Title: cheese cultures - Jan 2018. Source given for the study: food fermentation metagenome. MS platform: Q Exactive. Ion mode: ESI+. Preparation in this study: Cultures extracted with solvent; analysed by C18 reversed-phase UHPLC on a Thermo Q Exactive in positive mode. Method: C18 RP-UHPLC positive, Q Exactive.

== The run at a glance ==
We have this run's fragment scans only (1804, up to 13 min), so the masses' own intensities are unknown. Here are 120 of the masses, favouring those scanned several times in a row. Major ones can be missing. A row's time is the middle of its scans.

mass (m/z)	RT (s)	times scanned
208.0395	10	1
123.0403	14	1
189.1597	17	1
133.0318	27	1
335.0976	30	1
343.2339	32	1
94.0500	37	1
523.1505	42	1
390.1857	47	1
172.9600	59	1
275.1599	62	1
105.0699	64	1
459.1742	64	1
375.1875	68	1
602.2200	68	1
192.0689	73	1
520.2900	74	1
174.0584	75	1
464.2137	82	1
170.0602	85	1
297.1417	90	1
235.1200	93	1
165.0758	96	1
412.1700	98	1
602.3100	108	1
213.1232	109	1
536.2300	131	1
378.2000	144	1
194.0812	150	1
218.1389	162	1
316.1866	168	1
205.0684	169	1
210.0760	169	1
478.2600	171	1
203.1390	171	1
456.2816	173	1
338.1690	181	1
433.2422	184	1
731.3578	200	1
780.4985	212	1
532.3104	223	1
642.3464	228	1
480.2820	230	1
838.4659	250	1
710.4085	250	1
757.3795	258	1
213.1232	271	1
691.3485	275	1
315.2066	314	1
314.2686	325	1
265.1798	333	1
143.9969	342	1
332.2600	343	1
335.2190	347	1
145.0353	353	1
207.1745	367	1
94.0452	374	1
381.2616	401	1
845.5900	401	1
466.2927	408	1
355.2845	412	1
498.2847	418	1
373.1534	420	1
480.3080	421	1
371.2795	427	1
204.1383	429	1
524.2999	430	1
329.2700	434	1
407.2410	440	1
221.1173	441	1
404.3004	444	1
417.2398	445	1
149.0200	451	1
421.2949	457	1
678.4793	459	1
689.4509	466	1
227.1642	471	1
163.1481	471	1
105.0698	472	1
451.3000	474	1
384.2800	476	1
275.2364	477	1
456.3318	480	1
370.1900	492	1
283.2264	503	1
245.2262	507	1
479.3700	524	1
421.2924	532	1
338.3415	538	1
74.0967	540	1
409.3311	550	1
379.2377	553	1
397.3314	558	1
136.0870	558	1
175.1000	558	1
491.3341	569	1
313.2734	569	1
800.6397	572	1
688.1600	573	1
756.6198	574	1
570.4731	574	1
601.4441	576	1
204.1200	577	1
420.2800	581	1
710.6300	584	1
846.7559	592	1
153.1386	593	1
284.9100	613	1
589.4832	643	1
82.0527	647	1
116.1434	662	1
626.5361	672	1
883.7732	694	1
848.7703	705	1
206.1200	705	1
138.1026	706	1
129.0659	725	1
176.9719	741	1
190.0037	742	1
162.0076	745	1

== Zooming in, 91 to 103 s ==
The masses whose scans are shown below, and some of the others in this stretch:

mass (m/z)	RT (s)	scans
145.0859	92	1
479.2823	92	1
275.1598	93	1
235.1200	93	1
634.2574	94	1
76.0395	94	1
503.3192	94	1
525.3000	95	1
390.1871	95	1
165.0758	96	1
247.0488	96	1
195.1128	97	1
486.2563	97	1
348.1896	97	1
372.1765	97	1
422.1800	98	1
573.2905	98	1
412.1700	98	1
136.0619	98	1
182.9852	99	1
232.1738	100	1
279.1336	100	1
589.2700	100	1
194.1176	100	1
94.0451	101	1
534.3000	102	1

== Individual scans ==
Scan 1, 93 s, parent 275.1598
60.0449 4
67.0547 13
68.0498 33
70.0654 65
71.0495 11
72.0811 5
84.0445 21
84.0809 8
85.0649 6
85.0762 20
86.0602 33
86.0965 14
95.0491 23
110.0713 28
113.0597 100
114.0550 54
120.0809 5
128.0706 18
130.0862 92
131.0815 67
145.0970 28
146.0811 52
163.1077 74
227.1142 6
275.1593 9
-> Ion C12H23N2O5+, likely [M+H]+ of C12H22N2O5; structure open. Class: Carboxylic acids and derivatives.
Possible structures for C12H22N2O5 [M+H]+ (probability): COC(=O)C(N)CCCN(O)C(=O)C=C(C)CCO (in silico): 0.19; other: 0.81
Peak formulas, by exact mass: 275.1593: precursor; 163.1077: C6H15N2O3+ loss of C6H8O2; 146.0811: C6H12NO3+ loss of C6H11NO2; 145.0970: C6H13N2O2+ loss of C6H10O3; 131.0815: C5H11N2O2+ loss of C7H12O3; 130.0862: C6H12NO2+ loss of C6H11NO3; 128.0706: C6H10NO2+ loss of C6H13NO3; 120.0809: C8H10N+; 114.0550: C5H8NO2+ loss of C7H15NO3; 113.0597: C6H9O2+ loss of C6H14N2O3; 95.0491: C6H7O+ loss of C6H16N2O4; 86.0965: C5H12N+ loss of C7H11NO5; 86.0602: C4H8NO+ loss of C8H15NO4; 85.0762: C4H9N2+ loss of C8H14O5; 85.0649: C5H9O+ loss of C7H14N2O4; 84.0809: C5H10N+ loss of C7H13NO5; 84.0445: C4H6NO+ loss of C8H17NO4; 72.0811: C4H10N+; 71.0495: C4H7O+; 70.0654: C4H8N+; 68.0498: C4H6N+; 67.0547: C5H7+; 60.0449: C2H6NO+

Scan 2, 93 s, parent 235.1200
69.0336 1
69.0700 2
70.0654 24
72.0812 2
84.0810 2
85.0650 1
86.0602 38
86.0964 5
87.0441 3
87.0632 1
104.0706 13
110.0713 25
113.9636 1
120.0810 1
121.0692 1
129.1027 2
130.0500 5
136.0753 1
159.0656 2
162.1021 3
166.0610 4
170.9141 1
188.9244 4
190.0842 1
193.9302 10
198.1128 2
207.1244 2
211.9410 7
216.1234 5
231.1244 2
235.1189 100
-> [M+H]+ of C11H14N4O2: Cyclo(his-pro), O=C1C(Cc2cnc[nH]2)N=C(O)C2CCCN12.
Possible structures for C11H14N4O2 [M+H]+ (probability): Cyclo(his-pro), O=C1C(Cc2cnc[nH]2)N=C(O)C2CCCN12: 0.91; other: 0.09
Peak formulas, by exact mass: 235.1189: precursor; 207.1244: C10H15N4O+ loss of CO; 166.0610: C7H8N3O2+ loss of C4H7N; 162.1021: C9H12N3+ loss of C2H3NO2; 159.0656: C8H7N4+ loss of C3H8O2; 110.0713: C5H8N3+ histidine immonium; 104.0706: C4H10NO2+ loss of C7H5N3; 87.0441: C4H7O2+ loss of C7H8N4; 86.0964: C5H12N+ loss of C6H3N3O2; 86.0602: C4H8NO+ loss of C7H7N3O; 84.0810: C5H10N+ loss of C6H5N3O2; 72.0812: C4H10N+ loss of C7H5N3O2; 70.0654: C4H8N+ pyrrolinium (proline/pyrrolidine immonium); 69.0700: C5H9+ loss of C6H6N4O2

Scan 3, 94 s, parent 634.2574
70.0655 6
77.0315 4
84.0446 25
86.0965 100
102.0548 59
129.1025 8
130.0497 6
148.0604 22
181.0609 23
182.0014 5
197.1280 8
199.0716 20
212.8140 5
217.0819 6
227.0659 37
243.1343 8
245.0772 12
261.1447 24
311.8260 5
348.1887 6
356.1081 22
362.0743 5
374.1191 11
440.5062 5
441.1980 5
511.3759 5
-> Ion C25H40N5O14+, likely [M+H]+ of C25H39N5O14; structure open. Class: Polypeptides.
Possible structures for C25H39N5O14 [M+H]+ (probability): CC(C)CC(NC(=O)C(CCC(=O)O)NC(=O)C(CC(=O)O)NC(=O)C(N)CCC(=O)O)C(=O)NC(CCC(=O)O)C(=O)O (in silico): 0.12; CC(C)CC(NC(=O)C(CCC(=O)O)NC(=O)C(CCC(=O)O)NC(=O)C(CCC(=O)O)NC(=O)C(N)CC(=O)O)C(=O)O: 0.04; other: 0.84
Peak formulas, by exact mass: 374.1191: C14H20N3O9+; 356.1081: C14H18N3O8+; 348.1887: C13H26N5O6+; 261.1447: C11H21N2O5+; 245.0772: C9H13N2O6+; 243.1343: C11H19N2O4+; 227.0659: C9H11N2O5+; 217.0819: C8H13N2O5+; 199.0716: C8H11N2O4+; 197.1280: C10H17N2O2+; 181.0609: C8H9N2O3+; 148.0604: C5H10NO4+; 130.0497: C5H8NO3+; 129.1025: C6H13N2O+; 102.0548: C4H8NO2+; 86.0965: C5H12N+; 84.0446: C4H6NO+; 70.0655: C4H8N+

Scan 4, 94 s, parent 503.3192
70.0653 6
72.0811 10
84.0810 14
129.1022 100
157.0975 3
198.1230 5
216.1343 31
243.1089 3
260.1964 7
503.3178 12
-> Composition C22H43N6O7+; not identified further.
Peak formulas, by exact mass: 503.3178: precursor; 260.1964: C12H26N3O3+; 216.1343: C9H18N3O3+; 198.1230: C9H16N3O2+; 129.1022: C6H13N2O+; 84.0810: C5H10N+; 72.0811: C4H10N+; 70.0653: C4H8N+

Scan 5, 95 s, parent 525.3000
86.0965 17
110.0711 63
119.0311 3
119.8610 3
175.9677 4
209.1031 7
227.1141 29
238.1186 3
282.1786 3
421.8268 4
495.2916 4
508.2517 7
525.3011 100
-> Ion C22H42N6NaO7+, likely [M+Na]+ of C22H42N6O7; structure open. Another ion of the same compound would help confirm this.
Peak formulas, by exact mass: 525.3011: precursor; 495.2916: C21H40N6NaO6+ loss of CH2O; 282.1786: C12H25N3NaO3+; 238.1186: C11H16N3O3+; 227.1141: C9H15N4O3+; 209.1031: C9H13N4O2+; 110.0711: C5H8N3+; 86.0965: C5H12N+

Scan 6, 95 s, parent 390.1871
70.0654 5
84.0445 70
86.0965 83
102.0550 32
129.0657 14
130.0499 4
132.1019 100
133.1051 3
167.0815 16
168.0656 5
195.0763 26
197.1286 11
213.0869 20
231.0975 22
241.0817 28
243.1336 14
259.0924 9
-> Tentatively Glu-Glu-Leu, CC(C)CC(NC(=O)C(CCC(=O)O)NC(=O)C(N)CCC(=O)O)C(=O)O or a related isomer (C16H27N3O8, [M+H]+). Class: Polypeptides.
Possible structures for C16H27N3O8 [M+H]+ (probability): Glu-Glu-Leu, CC(C)CC(NC(=O)C(CCC(=O)O)NC(=O)C(N)CCC(=O)O)C(=O)O: 0.34; Glu-Glu-Ile, CCC(C)C(NC(=O)C(CCC(=O)O)NC(=O)C(N)CCC(=O)O)C(=O)O: 0.10; other: 0.56
Peak formulas, by exact mass: 259.0924: C10H15N2O6+ loss of C6H13NO2; 243.1336: C11H19N2O4+ loss of C5H9NO4; 241.0817: C10H13N2O5+ loss of C6H15NO3; 231.0975: C9H15N2O5+ loss of C7H13NO3; 213.0869: C9H13N2O4+ loss of C7H15NO4; 197.1286: C10H17N2O2+ loss of C6H11NO6; 195.0763: C9H11N2O3+ loss of C7H17NO5; 168.0656: C8H10NO3+; 167.0815: C8H11N2O2+; 132.1019: C6H14NO2+; 130.0499: C5H8NO3+; 129.0657: C5H9N2O2+; 102.0550: C4H8NO2+; 86.0965: C5H12N+; 84.0445: C4H6NO+; 70.0654: C4H8N+

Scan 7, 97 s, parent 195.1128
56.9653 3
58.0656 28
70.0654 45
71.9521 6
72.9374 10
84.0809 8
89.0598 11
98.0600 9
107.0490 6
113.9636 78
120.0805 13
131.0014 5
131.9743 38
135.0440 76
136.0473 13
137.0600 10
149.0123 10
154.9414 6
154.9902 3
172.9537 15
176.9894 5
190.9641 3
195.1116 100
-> Composition C10H15N2O2+; not identified further.
Peak formulas, by exact mass: 195.1116: precursor; 137.0600: C8H9O2+ loss of C2H6N2; 135.0440: C8H7O2+ loss of C2H8N2; 120.0805: C8H10N+ loss of C2H5NO2; 107.0490: C7H7O+ loss of C3H8N2O; 98.0600: C5H8NO+ loss of C5H7NO; 84.0809: C5H10N+ loss of C5H5NO2; 70.0654: C4H8N+ loss of C6H7NO2; 58.0656: C3H8N+ loss of C7H7NO2

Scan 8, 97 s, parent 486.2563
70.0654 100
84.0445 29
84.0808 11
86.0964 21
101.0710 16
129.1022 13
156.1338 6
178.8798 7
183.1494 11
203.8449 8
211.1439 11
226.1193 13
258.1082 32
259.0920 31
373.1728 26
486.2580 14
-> Ion C21H36N5O8+, likely [M+H]+ of C21H35N5O8; structure open. Class: Polypeptides.
Possible structures for C21H35N5O8 [M+H]+ (probability): CCC(C)C(N)C(=O)N1CCCC1C(=O)NC(CCC(N)=O)C(=O)NC(CCC(=O)O)C(=O)O (in silico): 0.07; CC(C)CC(N)C(=O)N1CCCC1C(=O)NC(CCC(N)=O)C(=O)NC(CCC(=O)O)C(=O)O (in silico): 0.03; other: 0.90
Peak formulas, by exact mass: 486.2580: precursor; 373.1728: C15H25N4O7+ loss of C6H11NO; 259.0920: C10H15N2O6+; 258.1082: C10H16N3O5+; 226.1193: C10H16N3O3+; 211.1439: C11H19N2O2+; 183.1494: C10H19N2O+; 129.1022: C6H13N2O+; 101.0710: C4H9N2O+; 86.0964: C5H12N+; 84.0808: C5H10N+; 84.0445: C4H6NO+; 70.0654: C4H8N+

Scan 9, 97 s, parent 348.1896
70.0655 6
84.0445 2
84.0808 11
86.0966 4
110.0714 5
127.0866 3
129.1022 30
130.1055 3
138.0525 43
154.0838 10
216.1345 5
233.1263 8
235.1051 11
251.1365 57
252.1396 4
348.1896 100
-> Ion C16H27N3NaO4+, likely [M+Na]+ of C16H27N3O4; structure open.
Possible structures for C16H27N3O4 [M+Na]+ (probability): Ile-Pro-Pro, CCC(C)C(N)C(=O)N1CCCC1C(=O)N1CCCC1C(=O)O: 0.12; Leu-Pro-Pro, CC(C)CC(N)C(=O)N1CCCC1C(=O)N1CCCC1C(=O)O: 0.04; other: 0.84
Peak formulas, by exact mass: 348.1896: precursor; 251.1365: C11H20N2NaO3+ loss of C5H7NO; 235.1051: C10H16N2NaO3+ loss of C6H11NO; 233.1263: C11H18N2NaO2+ loss of C5H9NO2; 216.1345: C9H18N3O3+ loss of C7H9NaO; 154.0838: C6H13NNaO2+ loss of C10H14N2O2; 138.0525: C5H9NNaO2+; 129.1022: C6H13N2O+; 127.0866: C6H11N2O+; 110.0714: C5H8N3+; 86.0966: C5H12N+; 84.0808: C5H10N+; 70.0655: C4H8N+

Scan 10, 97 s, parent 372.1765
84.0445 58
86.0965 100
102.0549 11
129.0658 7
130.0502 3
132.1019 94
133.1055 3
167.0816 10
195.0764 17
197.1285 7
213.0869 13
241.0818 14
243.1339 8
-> Appears at about the same time as scan 6, and together they fit one molecule, C16H27N3O8, as [M+H]+ there and [M+H-H2O]+ here. So this ion is probably C16H26N3O7+.
Possible structures for C16H27N3O8 [M+H-H2O]+ (probability): Glu-Glu-Leu, CC(C)CC(NC(=O)C(CCC(=O)O)NC(=O)C(N)CCC(=O)O)C(=O)O: 0.10; Glu-Glu-Ile, CCC(C)C(NC(=O)C(CCC(=O)O)NC(=O)C(N)CCC(=O)O)C(=O)O: 0.04; other: 0.86
Peak formulas, by exact mass: 243.1339: C11H19N2O4+ loss of C5H7NO3; 241.0818: C10H13N2O5+ loss of C6H13NO2; 213.0869: C9H13N2O4+ loss of C7H13NO3; 197.1285: C10H17N2O2+ loss of C6H9NO5; 195.0764: C9H11N2O3+ loss of C7H15NO4; 167.0816: C8H11N2O2+; 132.1019: C6H14NO2+; 129.0658: C5H9N2O2+; 102.0549: C4H8NO2+; 86.0965: C5H12N+; 84.0445: C4H6NO+

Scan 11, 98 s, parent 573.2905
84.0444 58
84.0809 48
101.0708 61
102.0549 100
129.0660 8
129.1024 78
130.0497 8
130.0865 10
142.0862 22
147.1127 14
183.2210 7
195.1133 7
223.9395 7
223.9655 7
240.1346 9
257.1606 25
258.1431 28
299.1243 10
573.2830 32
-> Fragments with one fitting formula: 147.1127 C6H15N2O2+, 142.0862 C7H12NO2+, 130.0865 C6H12NO2+, 130.0497 C5H8NO3+, 129.1024 C6H13N2O+, 129.0660 C5H9N2O2+, 102.0549 C4H8NO2+, 101.0708 C4H9N2O+, 84.0809 C5H10N+, 84.0444 C4H6NO+. Possible markers: 84.0809 (lysine or pipecolate immonium), 84.0444 (glutamate or glutamine fragment). No confident formula. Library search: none.

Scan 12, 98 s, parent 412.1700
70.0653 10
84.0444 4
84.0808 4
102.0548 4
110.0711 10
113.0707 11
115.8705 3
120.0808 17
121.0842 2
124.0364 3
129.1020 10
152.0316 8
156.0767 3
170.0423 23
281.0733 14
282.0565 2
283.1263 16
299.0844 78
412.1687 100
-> Comes out with scan 6, and together they fit one molecule, C16H27N3O8, as [M+H]+ there and [M+Na]+ here. The ion is then C16H27N3NaO8+.
Peak formulas, by exact mass: 412.1687: precursor; 299.0844: C10H16N2NaO7+ loss of C6H11NO; 283.1263: C11H20N2NaO5+ loss of C5H7NO3; 281.0733: C10H14N2NaO6+ loss of C6H13NO2; 170.0423: C5H9NNaO4+; 152.0316: C5H7NNaO3+; 129.1020: C6H13N2O+; 120.0808: C8H10N+; 113.0707: C5H9N2O+; 110.0711: C5H8N3+; 102.0548: C4H8NO2+; 84.0808: C5H10N+; 84.0444: C4H6NO+; 70.0653: C4H8N+

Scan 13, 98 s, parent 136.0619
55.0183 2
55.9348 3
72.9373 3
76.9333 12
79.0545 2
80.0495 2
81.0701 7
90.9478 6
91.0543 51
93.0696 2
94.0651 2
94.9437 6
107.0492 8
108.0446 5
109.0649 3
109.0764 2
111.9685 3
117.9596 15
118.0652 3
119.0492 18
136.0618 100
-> Composition C5H6N5+; not identified further.

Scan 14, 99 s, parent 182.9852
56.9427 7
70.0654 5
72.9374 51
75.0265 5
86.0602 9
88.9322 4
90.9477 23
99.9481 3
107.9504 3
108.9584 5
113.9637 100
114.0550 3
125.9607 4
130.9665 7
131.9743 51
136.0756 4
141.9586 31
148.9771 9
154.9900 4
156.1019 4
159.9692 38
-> Likely inorganic or metal-containing ion.

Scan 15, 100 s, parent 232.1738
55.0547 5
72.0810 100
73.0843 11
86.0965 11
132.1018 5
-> Fragments with one fitting formula: 86.0965 C5H12N+, 72.0810 C4H10N+. Candidate ion formulas, none certain: C12H26NOS+, score 0.26. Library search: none.

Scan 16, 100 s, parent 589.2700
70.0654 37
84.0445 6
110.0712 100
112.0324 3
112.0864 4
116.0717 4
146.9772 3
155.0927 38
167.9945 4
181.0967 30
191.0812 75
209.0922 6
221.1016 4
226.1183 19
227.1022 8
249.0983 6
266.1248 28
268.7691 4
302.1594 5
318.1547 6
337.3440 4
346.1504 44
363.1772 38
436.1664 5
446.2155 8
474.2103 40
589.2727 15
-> Ion C26H37N8O8+, likely [M+H]+ of C26H36N8O8; structure open.
Possible structures for C26H36N8O8 [M+H]+ (probability): NC(=O)CCC(NC(=O)C(Cc1cnc[nH]1)NC(=O)C1CCCN1C(=O)C1CCC(=O)N1)C(=O)N1CCCC1C(=O)O (in silico): 0.14; other: 0.86
Peak formulas, by exact mass: 589.2727: precursor; 318.1547: C14H24NO7+; 302.1594: C14H24NO6+; 266.1248: C11H16N5O3+; 249.0983: C11H13N4O3+; 227.1022: C10H15N2O4+; 226.1183: C10H16N3O3+; 209.0922: C10H13N2O3+; 191.0812: C10H11N2O2+; 181.0967: C9H13N2O2+; 155.0927: C6H11N4O+; 110.0712: C5H8N3+; 84.0445: C4H6NO+; 70.0654: C4H8N+

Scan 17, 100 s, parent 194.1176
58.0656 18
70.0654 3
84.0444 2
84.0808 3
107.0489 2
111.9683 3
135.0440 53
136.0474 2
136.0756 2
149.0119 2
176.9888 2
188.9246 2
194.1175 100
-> Ion C11H16NO2+, likely [M]+ of C11H16NO2; structure open.
Possible structures for C11H16NO2 [M]+ (probability): (4-carboxyphenyl)methyl-trimethylazanium, C[N+](C)(C)Cc1ccc(C(=O)O)cc1: 0.57; (3-carboxyphenyl)methyl-trimethylazanium, C[N+](C)(C)Cc1cccc(C(=O)O)c1: 0.06; other: 0.37
Peak formulas, by exact mass: 194.1175: precursor; 136.0756: C8H10NO+ loss of C3H6O; 135.0440: C8H7O2+ loss of C3H9N; 107.0489: C7H7O+ loss of C4H9NO; 84.0808: C5H10N+ loss of C6H6O2; 84.0444: C4H6NO+ loss of C7H10O; 70.0654: C4H8N+ loss of C7H8O2; 58.0656: C3H8N+ loss of C8H8O2

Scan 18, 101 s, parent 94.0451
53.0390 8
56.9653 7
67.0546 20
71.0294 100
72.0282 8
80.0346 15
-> No confident formula. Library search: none.

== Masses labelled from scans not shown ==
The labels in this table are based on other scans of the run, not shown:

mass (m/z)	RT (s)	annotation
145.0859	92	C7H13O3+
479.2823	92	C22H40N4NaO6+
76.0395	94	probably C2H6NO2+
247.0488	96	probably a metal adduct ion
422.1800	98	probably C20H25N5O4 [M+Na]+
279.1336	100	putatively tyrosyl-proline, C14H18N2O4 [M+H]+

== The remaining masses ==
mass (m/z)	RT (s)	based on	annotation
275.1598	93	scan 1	probably C12H22N2O5 [M+H]+
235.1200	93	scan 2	Cyclo(his-pro), C11H14N4O2 [M+H]+
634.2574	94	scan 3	probably C25H39N5O14 [M+H]+
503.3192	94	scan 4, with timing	probably [M+H]+ of the molecule that gives 525.3000 (C22H42N6O7)
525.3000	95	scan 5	probably C22H42N6O7 [M+Na]+
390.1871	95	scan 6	tentatively Glu-Glu-Leu or an isomer, C16H27N3O8 [M+H]+
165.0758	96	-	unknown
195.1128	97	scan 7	C10H15N2O2+
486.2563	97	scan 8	probably C21H35N5O8 [M+H]+
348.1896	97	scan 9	probably C16H27N3O4 [M+Na]+
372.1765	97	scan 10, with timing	probably [M+H-H2O]+ of the molecule that gives 390.1871 (tentatively Glu-Glu-Leu or an isomer)
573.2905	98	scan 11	unknown
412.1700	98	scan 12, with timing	probably [M+Na]+ of the molecule that gives 390.1871 (tentatively Glu-Glu-Leu or an isomer)
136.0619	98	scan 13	probably C5H6N5+
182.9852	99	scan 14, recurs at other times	probably an inorganic or metal-containing ion (perhaps background, or a peak's tail)
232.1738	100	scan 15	unknown
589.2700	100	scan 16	probably C26H36N8O8 [M+H]+
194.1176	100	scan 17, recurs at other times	probably C11H16NO2 [M]+ (perhaps background, or a peak's tail)
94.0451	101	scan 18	unknown
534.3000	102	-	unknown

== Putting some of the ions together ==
- At 95 s, 2 masses probably come from one molecule, C22H42N6O7: 525.3000 [M+Na]+ and 503.3192 [M+H]+.
- At 95 s, 3 masses probably come from one molecule, tentatively Glu-Glu-Leu or an isomer (C16H27N3O8): 390.1871 [M+H]+, 412.1700 [M+Na]+ and 372.1765 [M+H-H2O]+.